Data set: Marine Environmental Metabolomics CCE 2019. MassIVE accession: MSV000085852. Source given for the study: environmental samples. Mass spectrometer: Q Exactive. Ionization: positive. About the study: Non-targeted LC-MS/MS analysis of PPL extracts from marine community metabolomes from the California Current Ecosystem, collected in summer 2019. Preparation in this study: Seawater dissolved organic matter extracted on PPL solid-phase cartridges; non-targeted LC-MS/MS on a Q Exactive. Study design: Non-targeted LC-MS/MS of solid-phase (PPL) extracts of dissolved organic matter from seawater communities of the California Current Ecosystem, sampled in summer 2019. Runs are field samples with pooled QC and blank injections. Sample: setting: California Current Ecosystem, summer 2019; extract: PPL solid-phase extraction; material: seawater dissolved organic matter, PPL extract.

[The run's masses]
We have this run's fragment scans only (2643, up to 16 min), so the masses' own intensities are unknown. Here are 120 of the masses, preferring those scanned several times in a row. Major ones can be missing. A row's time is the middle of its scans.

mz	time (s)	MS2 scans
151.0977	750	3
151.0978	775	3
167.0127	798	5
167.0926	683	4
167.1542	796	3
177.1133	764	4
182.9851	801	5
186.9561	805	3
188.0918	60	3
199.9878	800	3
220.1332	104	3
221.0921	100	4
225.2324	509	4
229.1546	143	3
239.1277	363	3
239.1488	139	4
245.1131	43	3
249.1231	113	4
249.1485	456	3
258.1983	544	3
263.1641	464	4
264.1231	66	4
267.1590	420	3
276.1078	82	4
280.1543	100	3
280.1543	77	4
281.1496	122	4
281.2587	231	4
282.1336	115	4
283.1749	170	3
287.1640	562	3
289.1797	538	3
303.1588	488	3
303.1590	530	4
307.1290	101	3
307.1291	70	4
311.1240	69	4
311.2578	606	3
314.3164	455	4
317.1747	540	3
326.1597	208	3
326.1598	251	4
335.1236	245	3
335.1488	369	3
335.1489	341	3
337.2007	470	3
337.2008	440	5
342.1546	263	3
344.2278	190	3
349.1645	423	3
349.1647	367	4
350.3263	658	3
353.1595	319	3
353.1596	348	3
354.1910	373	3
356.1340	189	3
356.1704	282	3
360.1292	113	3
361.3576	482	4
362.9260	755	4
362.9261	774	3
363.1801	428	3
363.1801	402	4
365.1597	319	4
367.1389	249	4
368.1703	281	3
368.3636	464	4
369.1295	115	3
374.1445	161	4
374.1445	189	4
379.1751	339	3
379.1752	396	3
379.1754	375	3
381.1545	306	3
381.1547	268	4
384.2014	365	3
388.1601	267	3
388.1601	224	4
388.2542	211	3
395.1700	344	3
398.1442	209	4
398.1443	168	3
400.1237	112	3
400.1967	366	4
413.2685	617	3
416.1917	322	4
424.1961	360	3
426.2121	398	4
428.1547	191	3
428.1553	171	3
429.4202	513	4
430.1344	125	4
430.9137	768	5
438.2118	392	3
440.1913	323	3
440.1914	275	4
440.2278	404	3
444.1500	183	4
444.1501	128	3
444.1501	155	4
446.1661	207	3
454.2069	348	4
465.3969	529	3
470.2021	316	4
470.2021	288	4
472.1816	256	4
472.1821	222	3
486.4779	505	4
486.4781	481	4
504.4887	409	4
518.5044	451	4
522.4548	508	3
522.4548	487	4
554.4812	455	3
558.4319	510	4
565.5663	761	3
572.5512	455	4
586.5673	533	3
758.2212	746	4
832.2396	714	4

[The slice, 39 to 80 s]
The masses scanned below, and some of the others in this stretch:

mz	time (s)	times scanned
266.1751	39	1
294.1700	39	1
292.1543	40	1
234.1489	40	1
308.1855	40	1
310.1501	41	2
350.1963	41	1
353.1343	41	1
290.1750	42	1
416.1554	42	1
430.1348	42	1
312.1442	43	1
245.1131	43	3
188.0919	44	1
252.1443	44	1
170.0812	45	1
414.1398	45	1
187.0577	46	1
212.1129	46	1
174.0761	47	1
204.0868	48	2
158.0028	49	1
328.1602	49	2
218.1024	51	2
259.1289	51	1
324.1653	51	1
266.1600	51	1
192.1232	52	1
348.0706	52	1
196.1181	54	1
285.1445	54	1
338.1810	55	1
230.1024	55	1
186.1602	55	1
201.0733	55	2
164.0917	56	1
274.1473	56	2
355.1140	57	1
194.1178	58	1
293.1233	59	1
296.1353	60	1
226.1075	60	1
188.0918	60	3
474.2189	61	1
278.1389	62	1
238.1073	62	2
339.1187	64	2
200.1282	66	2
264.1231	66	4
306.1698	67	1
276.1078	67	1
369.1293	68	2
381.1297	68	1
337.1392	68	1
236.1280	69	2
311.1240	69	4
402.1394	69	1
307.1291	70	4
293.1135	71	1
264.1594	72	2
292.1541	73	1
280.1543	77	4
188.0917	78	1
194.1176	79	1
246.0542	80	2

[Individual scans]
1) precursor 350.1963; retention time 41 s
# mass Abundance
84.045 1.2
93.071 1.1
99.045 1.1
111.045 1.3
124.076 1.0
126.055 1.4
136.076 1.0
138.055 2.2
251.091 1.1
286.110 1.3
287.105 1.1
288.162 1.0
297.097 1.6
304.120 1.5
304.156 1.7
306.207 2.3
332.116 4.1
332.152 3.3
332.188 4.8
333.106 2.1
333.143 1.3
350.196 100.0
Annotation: Ion C19H28NO5+, likely [M+H]+ of C19H27NO5; structure open.

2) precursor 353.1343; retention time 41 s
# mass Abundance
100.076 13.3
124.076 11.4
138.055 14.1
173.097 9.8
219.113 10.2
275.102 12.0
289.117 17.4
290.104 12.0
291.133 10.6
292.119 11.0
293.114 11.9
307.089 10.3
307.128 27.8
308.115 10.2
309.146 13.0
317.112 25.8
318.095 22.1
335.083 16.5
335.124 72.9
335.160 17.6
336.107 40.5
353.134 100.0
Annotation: Best ion formula, uncertain: C16H21N2O7+. Estimated probability 0.60.
Peak assignments: m/z 100.076 C5H10NO+; m/z 124.076 C7H10NO+; m/z 138.055 C7H8NO2+; m/z 173.097 C12H13O+; m/z 219.113 C12H15N2O2+; m/z 275.102 C11H17NO7+•; m/z 289.117 C12H19NO7+•; m/z 290.104 C15H16NO5+ (CH5NO2 lost); m/z 292.119 C15H18NO5+ (CH3NO2 lost); m/z 293.114 C14H17N2O5+ (C2H4O2 lost); m/z 308.115 C15H18NO6+ (CH3NO lost); m/z 309.146 C15H21N2O5+ (CO2 lost); m/z 335.124 C16H19N2O6+ (H2O lost); m/z 353.134 C16H21N2O7+ precursor

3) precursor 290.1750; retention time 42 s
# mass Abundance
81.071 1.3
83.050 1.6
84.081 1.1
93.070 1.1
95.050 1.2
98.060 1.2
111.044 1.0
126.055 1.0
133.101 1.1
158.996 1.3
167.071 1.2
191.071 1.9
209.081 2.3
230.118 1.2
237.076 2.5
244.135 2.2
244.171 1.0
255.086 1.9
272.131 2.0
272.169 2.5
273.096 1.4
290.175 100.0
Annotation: Best ion formula, uncertain: C17H24NO3+. Estimated probability 0.84.
Peak assignments: m/z 81.071 C6H9+; m/z 83.050 C5H7O+; m/z 84.081 C5H10N+; m/z 93.070 C7H9+; m/z 95.050 C6H7O+; m/z 98.060 C5H8NO+; m/z 111.044 C6H7O2+; m/z 126.055 C6H8NO2+; m/z 167.071 C9H11O3+; m/z 191.071 C11H11O3+ (C6H13N lost); m/z 230.118 C14H16NO2+ (C3H8O lost); m/z 244.135 C15H18NO2+ (C2H6O lost); m/z 244.171 C16H22NO+ (CH2O2 lost); m/z 290.175 C17H24NO3+ precursor

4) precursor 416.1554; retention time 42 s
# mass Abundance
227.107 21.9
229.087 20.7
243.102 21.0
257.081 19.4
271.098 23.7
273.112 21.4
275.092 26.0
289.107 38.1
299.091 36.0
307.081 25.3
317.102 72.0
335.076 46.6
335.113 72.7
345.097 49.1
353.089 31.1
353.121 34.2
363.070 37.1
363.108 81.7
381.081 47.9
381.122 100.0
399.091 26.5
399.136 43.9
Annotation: Ion C18H26NO10+, likely [M+NH4]+ of C18H22O10; structure open. Estimated probability 0.98.
Peak assignments: m/z 227.107 C15H15O2+; m/z 243.102 C15H15O3+; m/z 257.081 C15H13O4+; m/z 271.098 C16H15O4+; m/z 273.112 C16H17O4+; m/z 275.092 C15H15O5+; m/z 289.107 C16H17O5+; m/z 299.091 C17H15O5+; m/z 317.102 C17H17O6+; m/z 335.076 C16H15O8+; m/z 335.113 C17H19O7+; m/z 345.097 C18H17O7+; m/z 363.108 C18H19O8+ (2 H2O + NH3 lost)

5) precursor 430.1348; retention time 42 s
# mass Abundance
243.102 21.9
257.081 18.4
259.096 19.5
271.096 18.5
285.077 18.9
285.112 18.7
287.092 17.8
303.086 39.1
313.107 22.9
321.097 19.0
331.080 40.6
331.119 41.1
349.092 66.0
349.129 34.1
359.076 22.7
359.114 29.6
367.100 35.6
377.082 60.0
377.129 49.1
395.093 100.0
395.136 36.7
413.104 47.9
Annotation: Ion C18H24NO11+, likely [M+NH4]+ of C18H20O11; structure open.

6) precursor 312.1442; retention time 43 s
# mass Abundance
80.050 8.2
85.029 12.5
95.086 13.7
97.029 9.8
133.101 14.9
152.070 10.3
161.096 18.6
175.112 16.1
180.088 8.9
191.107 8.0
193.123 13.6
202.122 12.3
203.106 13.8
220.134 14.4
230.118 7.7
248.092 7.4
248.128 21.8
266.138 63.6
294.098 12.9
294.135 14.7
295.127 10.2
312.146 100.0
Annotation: Ion formula C15H22NO6+; adduct and structure open. Estimated probability 1.00.
Peak assignments: m/z 80.050 C5H6N+; m/z 85.029 C4H5O2+; m/z 95.086 C7H11+; m/z 97.029 C5H5O2+; m/z 152.070 C8H10NO2+; m/z 161.096 C11H13O+; m/z 175.112 C12H15O+; m/z 180.088 C6H14NO5+; m/z 191.107 C12H15O2+; m/z 193.123 C12H17O2+; m/z 202.122 C13H16NO+; m/z 220.134 C13H18NO2+ (C2H4O4 lost); m/z 230.118 C14H16NO2+; m/z 248.092 C13H14NO4+; m/z 248.128 C14H18NO3+ (CH2O2 + H2O lost); m/z 294.135 C15H20NO5+ (H2O lost); m/z 312.146 C15H22NO6+ precursor

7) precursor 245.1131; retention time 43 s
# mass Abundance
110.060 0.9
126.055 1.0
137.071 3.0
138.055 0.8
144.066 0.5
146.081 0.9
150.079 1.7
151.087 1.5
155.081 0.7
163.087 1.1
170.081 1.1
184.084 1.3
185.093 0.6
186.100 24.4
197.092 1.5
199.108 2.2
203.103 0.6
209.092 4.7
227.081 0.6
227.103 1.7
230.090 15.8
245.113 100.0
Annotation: [M+H]+ of C10H16N2O5, probably Palythine, COC1=C(NCC(=O)O)CC(O)(CO)CC1=N. Estimated probability 0.79. Class: Carboxylic acids and derivatives.
Ranked candidates for C10H16N2O5 [M+H]+: Palythine, COC1=C(NCC(=O)O)CC(O)(CO)CC1=N: 79%; none of these: 21%
Peak assignments: m/z 126.055 C6H8NO2+; m/z 137.071 C7H9N2O+; m/z 151.087 C8H11N2O+ (C2H6O4 lost); m/z 163.087 C9H11N2O+; m/z 170.081 C8H12NO3+ (C2H5NO2 lost); m/z 197.092 C9H13N2O3+ (CH4O2 lost); m/z 199.108 C9H15N2O3+ (CH2O2 lost); m/z 209.092 C10H13N2O3+ (2 H2O lost); m/z 227.103 C10H15N2O4+ (H2O lost); m/z 230.090 C9H14N2O5+•; m/z 245.113 C10H17N2O5+ precursor

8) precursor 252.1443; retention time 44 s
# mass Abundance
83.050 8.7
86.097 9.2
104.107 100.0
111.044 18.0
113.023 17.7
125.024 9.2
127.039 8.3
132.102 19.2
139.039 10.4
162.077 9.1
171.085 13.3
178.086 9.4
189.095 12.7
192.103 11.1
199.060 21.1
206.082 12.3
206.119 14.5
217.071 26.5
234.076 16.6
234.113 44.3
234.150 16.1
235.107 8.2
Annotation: Best ion formula, uncertain: C10H22NO6+. This scan alone may not settle the call.

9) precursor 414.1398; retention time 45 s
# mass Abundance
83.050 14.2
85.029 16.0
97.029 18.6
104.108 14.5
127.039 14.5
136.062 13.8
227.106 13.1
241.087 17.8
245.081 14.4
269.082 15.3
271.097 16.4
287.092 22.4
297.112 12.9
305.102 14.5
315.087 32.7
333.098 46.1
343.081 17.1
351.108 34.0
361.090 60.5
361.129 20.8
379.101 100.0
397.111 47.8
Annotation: Ion formula C18H24NO10+; adduct and structure open. Estimated probability 0.96.
Peak assignments: m/z 83.050 C5H7O+; m/z 85.029 C4H5O2+; m/z 97.029 C5H5O2+; m/z 127.039 C6H7O3+; m/z 241.087 C15H13O3+; m/z 245.081 C14H13O4+; m/z 269.082 C16H13O4+; m/z 271.097 C16H15O4+; m/z 287.092 C16H15O5+; m/z 305.102 C16H17O6+; m/z 315.087 C17H15O6+; m/z 333.098 C17H17O7+; m/z 343.081 C18H15O7+; m/z 351.108 C17H19O8+ (CH5NO2 lost)

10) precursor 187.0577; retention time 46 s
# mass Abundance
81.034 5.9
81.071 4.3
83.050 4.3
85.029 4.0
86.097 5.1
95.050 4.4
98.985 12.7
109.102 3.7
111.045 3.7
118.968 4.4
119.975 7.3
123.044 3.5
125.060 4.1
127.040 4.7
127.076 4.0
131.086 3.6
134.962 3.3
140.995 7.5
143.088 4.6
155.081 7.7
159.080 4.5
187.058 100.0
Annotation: Unknown.

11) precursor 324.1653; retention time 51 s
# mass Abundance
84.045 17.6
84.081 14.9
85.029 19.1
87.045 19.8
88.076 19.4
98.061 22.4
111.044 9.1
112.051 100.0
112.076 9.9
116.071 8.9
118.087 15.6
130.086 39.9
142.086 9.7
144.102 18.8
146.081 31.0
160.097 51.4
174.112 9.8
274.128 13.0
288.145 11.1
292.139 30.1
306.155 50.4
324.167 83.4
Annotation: Ion C13H26NO8+, likely [M+H]+ of C13H25NO8; structure open. Estimated probability 0.85.
Peak assignments: m/z 84.045 C4H6NO+; m/z 84.081 C5H10N+; m/z 85.029 C4H5O2+; m/z 87.045 C4H7O2+; m/z 88.076 C4H10NO+; m/z 98.061 C5H8NO+; m/z 111.044 C6H7O2+; m/z 112.076 C6H10NO+; m/z 116.071 C5H10NO2+; m/z 118.087 C5H12NO2+; m/z 130.086 C6H12NO2+; m/z 142.086 C7H12NO2+; m/z 144.102 C7H14NO2+; m/z 146.081 C6H12NO3+; m/z 160.097 C7H14NO3+; m/z 174.112 C8H16NO3+; m/z 288.145 C13H22NO6+ (2 H2O lost); m/z 292.139 C12H22NO7+ (CH4O lost); m/z 306.155 C13H24NO7+ (H2O lost); m/z 324.167 C13H26NO8+ precursor

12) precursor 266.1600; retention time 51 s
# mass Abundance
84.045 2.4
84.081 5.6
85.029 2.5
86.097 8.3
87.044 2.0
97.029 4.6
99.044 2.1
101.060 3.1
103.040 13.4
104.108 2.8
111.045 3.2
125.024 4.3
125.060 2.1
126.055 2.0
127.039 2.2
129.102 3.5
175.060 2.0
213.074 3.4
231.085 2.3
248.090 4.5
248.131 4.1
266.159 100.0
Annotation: Mass differences fit C6H10O5 to 104.108, C6H12O6 to 86.097. Formula candidates: C11H24NO6+, score 0.58. If C11H24NO6+: fragment formulas: 127.039 C6H7O3+, 125.060 C7H9O2+, 125.024 C6H5O3+, 111.045 C6H7O2+, 103.040 C4H7O3+, 101.060 C5H9O2+, 99.044 C5H7O2+, 97.029 C5H5O2+, 87.044 C4H7O2+, 85.029 C4H5O2+.

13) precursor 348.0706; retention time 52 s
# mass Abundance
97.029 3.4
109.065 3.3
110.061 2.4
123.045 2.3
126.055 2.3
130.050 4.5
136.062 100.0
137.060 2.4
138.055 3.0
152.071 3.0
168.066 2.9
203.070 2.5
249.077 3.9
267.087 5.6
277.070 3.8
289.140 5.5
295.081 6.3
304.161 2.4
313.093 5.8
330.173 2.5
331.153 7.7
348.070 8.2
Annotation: [M+H]+ of C10H14N5O7P; a weak lead is adenosine 5'-monophosphate, Nc1ncnc2c1ncn2C1OC(COP(=O)(O)O)C(O)C1O or something close to it. Estimated probability 0.58.
Ranked candidates for C10H14N5O7P [M+H]+: adenosine 5'-monophosphate, Nc1ncnc2c1ncn2C1OC(COP(=O)(O)O)C(O)C1O: 25%; 2'-Adenylic acid, Nc1ncnc2c1ncn2C1OC(CO)C(O)C1OP(=O)(O)O: 10%; 3'-AMP, Nc1ncnc2c1ncn2C1OC(CO)C(OP(=O)(O)O)C1O: 8%; Alpha-adenosine monophosphate, Nc1ncnc2ncn(C3OC(COP(=O)(O)O)C(O)C3O)c12: 4%; none of these: 53%
Peak assignments: m/z 130.050 C5H8NO3+; m/z 136.062 C5H6N5+; m/z 348.070 C10H15N5O7P+ precursor

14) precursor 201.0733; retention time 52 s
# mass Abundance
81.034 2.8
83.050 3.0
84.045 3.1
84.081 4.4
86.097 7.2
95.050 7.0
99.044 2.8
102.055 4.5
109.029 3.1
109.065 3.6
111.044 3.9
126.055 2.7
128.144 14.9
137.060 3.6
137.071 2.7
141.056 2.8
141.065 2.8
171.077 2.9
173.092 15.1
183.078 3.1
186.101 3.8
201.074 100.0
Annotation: Small ions: 171.077 C7H11N2O3+, 137.071 C7H9N2O+, 126.055 C6H8NO2+, 84.045 C4H6NO+.

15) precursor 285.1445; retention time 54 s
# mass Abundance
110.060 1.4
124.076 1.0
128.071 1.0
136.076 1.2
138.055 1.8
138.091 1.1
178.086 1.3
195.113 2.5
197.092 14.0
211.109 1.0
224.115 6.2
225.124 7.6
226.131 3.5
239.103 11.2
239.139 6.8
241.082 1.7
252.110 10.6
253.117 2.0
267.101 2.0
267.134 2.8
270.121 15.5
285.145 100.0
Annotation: [M+H]+ of C13H20N2O5, probably Palythene, CC=CNC1=C(OC)C(=NCC(=O)O)CC(O)(CO)C1. Estimated probability 0.74. Class: Carboxylic acids and derivatives.
Ranked candidates for C13H20N2O5 [M+H]+: Palythene, CC=CNC1=C(OC)C(=NCC(=O)O)CC(O)(CO)C1: 74%; none of these: 26%
Peak assignments: m/z 110.060 C6H8NO+; m/z 124.076 C7H10NO+; m/z 128.071 C6H10NO2+; m/z 136.076 C8H10NO+; m/z 138.055 C7H8NO2+; m/z 138.091 C8H12NO+; m/z 178.086 C10H12NO2+; m/z 195.113 C10H15N2O2+ (C3H6O3 lost); m/z 197.092 C9H13N2O3+ (C4H8O2 lost); m/z 211.109 C10H15N2O3+ (C3H6O2 lost); m/z 224.115 C11H16N2O3+•; m/z 225.124 C11H17N2O3+ (C2H4O2 lost); m/z 239.103 C11H15N2O4+ (C2H6O lost); m/z 239.139 C12H19N2O3+ (CH2O2 lost); m/z 252.110 C12H16N2O4+•; m/z 267.134 C13H19N2O4+ (H2O lost); m/z 270.121 C12H18N2O5+•; m/z 285.145 C13H21N2O5+ precursor

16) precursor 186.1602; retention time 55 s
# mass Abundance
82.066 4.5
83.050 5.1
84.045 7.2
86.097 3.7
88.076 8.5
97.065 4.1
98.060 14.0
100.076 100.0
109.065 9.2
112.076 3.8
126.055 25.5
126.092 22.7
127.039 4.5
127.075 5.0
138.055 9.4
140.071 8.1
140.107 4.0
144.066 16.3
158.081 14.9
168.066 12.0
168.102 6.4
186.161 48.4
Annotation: Ion C9H20N3O+, likely [M+H]+ of C9H19N3O; structure open. Estimated probability 0.79.
Peak assignments: m/z 82.066 C5H8N+; m/z 83.050 C5H7O+; m/z 84.045 C4H6NO+; m/z 88.076 C4H10NO+ (C5H10N2 lost); m/z 97.065 C6H9O+ (C3H11N3 lost); m/z 98.060 C5H8NO+ (C4H12N2 lost); m/z 100.076 C5H10NO+ (C4H10N2 lost); m/z 126.092 C7H12NO+ (C2H8N2 lost); m/z 140.107 C8H14NO+ (CH6N2 lost); m/z 186.161 C9H20N3O+ precursor

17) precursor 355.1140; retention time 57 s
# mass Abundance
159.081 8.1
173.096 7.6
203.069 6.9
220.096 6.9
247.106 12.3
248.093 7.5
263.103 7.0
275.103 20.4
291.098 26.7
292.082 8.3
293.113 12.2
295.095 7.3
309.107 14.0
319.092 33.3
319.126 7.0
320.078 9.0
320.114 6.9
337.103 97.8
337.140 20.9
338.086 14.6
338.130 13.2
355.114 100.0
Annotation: Ion C15H19N2O8+, likely [M+H]+ of C15H18N2O8; structure open. Estimated probability 0.85.
Peak assignments: m/z 159.081 C11H11O+; m/z 173.096 C12H13O+; m/z 248.093 C13H14NO4+; m/z 263.103 C13H15N2O4+ (C2H4O4 lost); m/z 275.103 C14H15N2O4+ (CH4O4 lost); m/z 291.098 C14H15N2O5+ (CH2O2 + H2O lost); m/z 292.082 C14H14NO6+ (CH5NO2 lost); m/z 337.103 C15H17N2O7+ (H2O lost); m/z 355.114 C15H19N2O8+ precursor

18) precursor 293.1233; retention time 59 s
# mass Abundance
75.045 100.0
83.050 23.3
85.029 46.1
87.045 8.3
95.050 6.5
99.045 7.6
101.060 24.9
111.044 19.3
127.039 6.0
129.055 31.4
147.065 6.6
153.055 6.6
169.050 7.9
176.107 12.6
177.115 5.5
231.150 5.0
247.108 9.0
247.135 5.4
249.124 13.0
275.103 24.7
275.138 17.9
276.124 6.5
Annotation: Small ions: 147.065 C6H11O4+, 129.055 C6H9O3+, 127.039 C6H7O3+, 111.044 C6H7O2+, 101.060 C5H9O2+, 99.045 C5H7O2+, 95.050 C6H7O+, 87.045 C4H7O2+, 85.029 C4H5O2+, 83.050 C5H7O+.

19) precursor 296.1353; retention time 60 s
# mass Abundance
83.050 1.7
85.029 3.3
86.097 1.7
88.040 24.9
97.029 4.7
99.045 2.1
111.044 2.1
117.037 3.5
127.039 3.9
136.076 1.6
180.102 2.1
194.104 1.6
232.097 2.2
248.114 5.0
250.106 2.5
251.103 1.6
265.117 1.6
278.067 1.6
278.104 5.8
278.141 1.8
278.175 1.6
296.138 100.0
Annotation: Best ion formula, uncertain: C12H18N5O4+. The call may need more than this one scan. Estimated probability 0.76.
Peak assignments: m/z 83.050 C5H7O+; m/z 85.029 C4H5O2+; m/z 86.097 C5H12N+; m/z 88.040 C3H6NO2+; m/z 97.029 C5H5O2+; m/z 99.045 C5H7O2+; m/z 111.044 C6H7O2+; m/z 127.039 C6H7O3+; m/z 136.076 C8H10NO+; m/z 180.102 C10H14NO2+; m/z 194.104 C8H12N5O+; m/z 248.114 C11H14N5O2+ (CH4O2 lost); m/z 296.138 C12H18N5O4+ precursor

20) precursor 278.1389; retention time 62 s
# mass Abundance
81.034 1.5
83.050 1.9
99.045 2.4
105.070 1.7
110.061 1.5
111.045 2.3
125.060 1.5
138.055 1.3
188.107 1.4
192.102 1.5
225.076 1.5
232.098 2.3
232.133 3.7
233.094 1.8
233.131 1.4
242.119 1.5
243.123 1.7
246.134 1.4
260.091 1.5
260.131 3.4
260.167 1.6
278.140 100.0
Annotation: Best ion formula, uncertain: C15H20NO4+. Estimated probability 0.72.
Peak assignments: m/z 81.034 C5H5O+; m/z 83.050 C5H7O+; m/z 99.045 C5H7O2+; m/z 105.070 C8H9+; m/z 110.061 C6H8NO+; m/z 111.045 C6H7O2+; m/z 125.060 C7H9O2+; m/z 138.055 C7H8NO2+; m/z 188.107 C12H14NO+ (C3H6O3 lost); m/z 192.102 C11H14NO2+ (C4H6O2 lost); m/z 232.098 C13H14NO3+ (C2H6O lost); m/z 242.119 C15H16NO2+ (2 H2O lost); m/z 278.140 C15H20NO4+ precursor

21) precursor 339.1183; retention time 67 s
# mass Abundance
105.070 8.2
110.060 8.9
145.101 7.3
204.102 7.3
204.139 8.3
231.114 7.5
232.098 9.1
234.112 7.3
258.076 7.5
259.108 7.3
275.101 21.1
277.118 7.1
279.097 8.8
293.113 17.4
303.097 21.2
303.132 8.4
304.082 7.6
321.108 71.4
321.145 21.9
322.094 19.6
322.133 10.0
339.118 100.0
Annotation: Ion C15H19N2O7+, likely [M+H]+ of C15H18N2O7; structure open.

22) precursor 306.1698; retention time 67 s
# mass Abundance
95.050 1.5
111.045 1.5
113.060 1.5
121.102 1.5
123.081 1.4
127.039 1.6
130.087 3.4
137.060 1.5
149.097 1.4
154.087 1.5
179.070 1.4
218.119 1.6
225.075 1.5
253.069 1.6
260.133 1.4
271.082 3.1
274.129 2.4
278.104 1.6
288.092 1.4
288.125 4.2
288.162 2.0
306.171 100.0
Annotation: Best ion formula, uncertain: C17H24NO4+. Estimated probability 0.84.
Peak assignments: m/z 95.050 C6H7O+; m/z 111.045 C6H7O2+; m/z 113.060 C6H9O2+; m/z 123.081 C8H11O+; m/z 127.039 C6H7O3+; m/z 130.087 C6H12NO2+; m/z 137.060 C8H9O2+; m/z 149.097 C10H13O+; m/z 154.087 C8H12NO2+; m/z 179.070 C10H11O3+; m/z 306.171 C17H24NO4+ precursor

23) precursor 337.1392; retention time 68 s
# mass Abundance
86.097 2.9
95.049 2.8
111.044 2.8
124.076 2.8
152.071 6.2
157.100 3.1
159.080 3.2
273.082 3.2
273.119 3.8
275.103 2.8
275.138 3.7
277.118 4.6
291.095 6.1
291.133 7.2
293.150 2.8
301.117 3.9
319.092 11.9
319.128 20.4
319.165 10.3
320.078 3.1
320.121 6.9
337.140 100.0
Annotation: Best ion formula, uncertain: C16H21N2O6+. This scan alone may not settle the call.

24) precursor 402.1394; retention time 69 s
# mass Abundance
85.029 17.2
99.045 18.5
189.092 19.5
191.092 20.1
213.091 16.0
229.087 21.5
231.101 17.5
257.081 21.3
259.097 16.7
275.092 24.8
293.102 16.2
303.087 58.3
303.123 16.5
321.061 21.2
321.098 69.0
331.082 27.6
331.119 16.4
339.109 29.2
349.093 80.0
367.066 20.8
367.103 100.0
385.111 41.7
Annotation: Ion formula C17H24NO10+; adduct and structure open. Estimated probability 1.00.
Peak assignments: m/z 85.029 C4H5O2+; m/z 99.045 C5H7O2+; m/z 189.092 C12H13O2+; m/z 191.092 C8H15O5+; m/z 213.091 C14H13O2+; m/z 229.087 C14H13O3+; m/z 231.101 C14H15O3+; m/z 257.081 C15H13O4+; m/z 259.097 C15H15O4+; m/z 275.092 C15H15O5+; m/z 293.102 C15H17O6+; m/z 303.087 C16H15O6+; m/z 321.061 C15H13O8+; m/z 321.098 C16H17O7+; m/z 331.082 C17H15O7+; m/z 339.109 C16H19O8+ (CH5NO2 lost); m/z 349.093 C17H17O8+ (2 H2O + NH3 lost); m/z 367.103 C17H19O9+ (H2O + NH3 lost)

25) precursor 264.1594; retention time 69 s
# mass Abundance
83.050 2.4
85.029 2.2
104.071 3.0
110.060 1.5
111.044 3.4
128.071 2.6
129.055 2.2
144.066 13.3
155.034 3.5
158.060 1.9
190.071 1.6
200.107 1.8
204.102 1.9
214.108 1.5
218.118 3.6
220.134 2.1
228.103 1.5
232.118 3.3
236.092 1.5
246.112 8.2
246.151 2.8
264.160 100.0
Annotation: Ion formula C15H22NO3+; adduct and structure open. Estimated probability 0.91.
Peak assignments: m/z 83.050 C5H7O+; m/z 85.029 C4H5O2+; m/z 104.071 C4H10NO2+; m/z 110.060 C6H8NO+; m/z 111.044 C6H7O2+; m/z 128.071 C6H10NO2+; m/z 129.055 C6H9O3+; m/z 144.066 C6H10NO3+; m/z 200.107 C13H14NO+; m/z 204.102 C12H14NO2+ (C3H8O lost); m/z 218.118 C13H16NO2+ (C2H6O lost); m/z 220.134 C13H18NO2+ (C2H4O lost); m/z 264.160 C15H22NO3+ precursor

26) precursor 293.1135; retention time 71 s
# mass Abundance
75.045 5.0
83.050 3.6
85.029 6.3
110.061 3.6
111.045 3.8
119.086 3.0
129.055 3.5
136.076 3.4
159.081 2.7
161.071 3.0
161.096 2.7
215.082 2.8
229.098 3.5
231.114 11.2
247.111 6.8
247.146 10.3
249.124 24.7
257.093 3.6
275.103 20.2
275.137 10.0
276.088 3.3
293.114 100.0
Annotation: Ion formula C14H17N2O5+; adduct and structure open. Estimated probability 0.99.
Peak assignments: m/z 75.045 C3H7O2+; m/z 83.050 C5H7O+; m/z 85.029 C4H5O2+; m/z 110.061 C6H8NO+; m/z 111.045 C6H7O2+; m/z 119.086 C9H11+; m/z 129.055 C6H9O3+; m/z 136.076 C8H10NO+; m/z 159.081 C11H11O+; m/z 161.071 C9H9N2O+; m/z 161.096 C11H13O+; m/z 215.082 C12H11N2O2+ (C2H6O3 lost); m/z 229.098 C13H13N2O2+ (CH2O2 + H2O lost); m/z 231.114 C13H15N2O2+ (CH2O3 lost); m/z 249.124 C13H17N2O3+ (CO2 lost); m/z 257.093 C14H13N2O3+ (2 H2O lost); m/z 275.103 C14H15N2O4+ (H2O lost); m/z 276.088 C14H14NO5+ (NH3 lost); m/z 293.114 C14H17N2O5+ precursor

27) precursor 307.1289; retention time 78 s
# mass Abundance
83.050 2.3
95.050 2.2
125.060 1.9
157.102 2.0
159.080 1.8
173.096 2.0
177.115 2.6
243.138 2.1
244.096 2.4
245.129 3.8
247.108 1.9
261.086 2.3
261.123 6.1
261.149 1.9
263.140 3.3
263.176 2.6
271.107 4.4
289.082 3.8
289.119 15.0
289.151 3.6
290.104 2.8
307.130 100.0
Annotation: Ion formula C15H19N2O5+; adduct and structure open. Estimated probability 1.00.
Peak assignments: m/z 83.050 C5H7O+; m/z 95.050 C6H7O+; m/z 125.060 C7H9O2+; m/z 157.102 C12H13+; m/z 159.080 C11H11O+; m/z 173.096 C12H13O+; m/z 177.115 C11H15NO+•; m/z 245.129 C14H17N2O2+ (CH2O3 lost); m/z 247.108 C13H15N2O3+ (C2H4O2 lost); m/z 263.140 C14H19N2O3+ (CO2 lost); m/z 289.119 C15H17N2O4+ (H2O lost); m/z 307.130 C15H19N2O5+ precursor

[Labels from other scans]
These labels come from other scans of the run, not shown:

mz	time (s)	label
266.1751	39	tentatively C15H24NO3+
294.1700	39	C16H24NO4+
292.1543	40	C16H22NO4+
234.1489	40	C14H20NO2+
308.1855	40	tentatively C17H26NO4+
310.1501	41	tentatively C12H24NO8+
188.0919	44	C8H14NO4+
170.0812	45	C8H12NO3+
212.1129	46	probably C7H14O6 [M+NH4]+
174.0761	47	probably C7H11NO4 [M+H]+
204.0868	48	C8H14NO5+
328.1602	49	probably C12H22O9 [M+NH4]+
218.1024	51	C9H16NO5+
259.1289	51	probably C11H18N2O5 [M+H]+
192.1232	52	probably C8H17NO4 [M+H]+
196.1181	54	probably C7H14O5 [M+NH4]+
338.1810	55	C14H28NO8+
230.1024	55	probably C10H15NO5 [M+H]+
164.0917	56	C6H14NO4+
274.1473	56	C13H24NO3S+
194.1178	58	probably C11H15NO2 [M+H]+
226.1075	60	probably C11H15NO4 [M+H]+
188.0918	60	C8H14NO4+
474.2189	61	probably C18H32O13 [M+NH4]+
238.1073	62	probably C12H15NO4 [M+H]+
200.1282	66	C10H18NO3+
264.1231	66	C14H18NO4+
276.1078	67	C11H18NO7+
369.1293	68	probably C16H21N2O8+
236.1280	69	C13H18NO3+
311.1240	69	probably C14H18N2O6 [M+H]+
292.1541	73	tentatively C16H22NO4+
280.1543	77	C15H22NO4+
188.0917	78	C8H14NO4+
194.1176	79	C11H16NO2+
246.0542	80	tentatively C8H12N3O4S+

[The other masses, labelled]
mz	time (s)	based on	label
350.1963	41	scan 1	probably C19H27NO5 [M+H]+
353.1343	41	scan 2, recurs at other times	tentatively C16H21N2O7+ (perhaps background, or a peak's tail)
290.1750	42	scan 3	tentatively C17H24NO3+
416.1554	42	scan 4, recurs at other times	probably C18H22O10 [M+NH4]+ (perhaps background, or a peak's tail)
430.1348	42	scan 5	probably C18H20O11 [M+NH4]+
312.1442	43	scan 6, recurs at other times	C15H22NO6+ (perhaps background, or a peak's tail)
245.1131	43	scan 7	likely Palythine, C10H16N2O5 [M+H]+
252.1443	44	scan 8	tentatively C10H22NO6+
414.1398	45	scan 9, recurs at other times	C18H24NO10+ (perhaps background, or a peak's tail)
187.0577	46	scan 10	unlabelled
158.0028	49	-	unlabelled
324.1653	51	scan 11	probably C13H25NO8 [M+H]+
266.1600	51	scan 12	unlabelled
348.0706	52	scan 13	tentatively adenosine 5'-monophosphate or an isomer, C10H14N5O7P [M+H]+
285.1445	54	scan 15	likely Palythene, C13H20N2O5 [M+H]+
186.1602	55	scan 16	probably C9H19N3O [M+H]+
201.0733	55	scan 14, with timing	probably [M+Na]+ of the molecule that gives 196.1181 (C7H14O5)
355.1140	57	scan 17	probably C15H18N2O8 [M+H]+
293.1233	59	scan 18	unlabelled
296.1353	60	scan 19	tentatively C12H18N5O4+
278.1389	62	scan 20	tentatively C15H20NO4+
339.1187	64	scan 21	probably C15H18N2O7 [M+H]+
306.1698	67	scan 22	tentatively C17H24NO4+
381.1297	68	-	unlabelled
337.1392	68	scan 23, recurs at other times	tentatively C16H21N2O6+ (perhaps background, or a peak's tail)
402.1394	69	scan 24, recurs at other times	C17H24NO10+ (perhaps background, or a peak's tail)
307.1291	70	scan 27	C15H19N2O5+
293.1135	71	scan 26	C14H17N2O5+
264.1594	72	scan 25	C15H22NO3+

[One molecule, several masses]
- At 54 s, 2 masses probably come from one molecule, C7H14O5: 196.1181 [M+NH4]+ and 201.0733 [M+Na]+.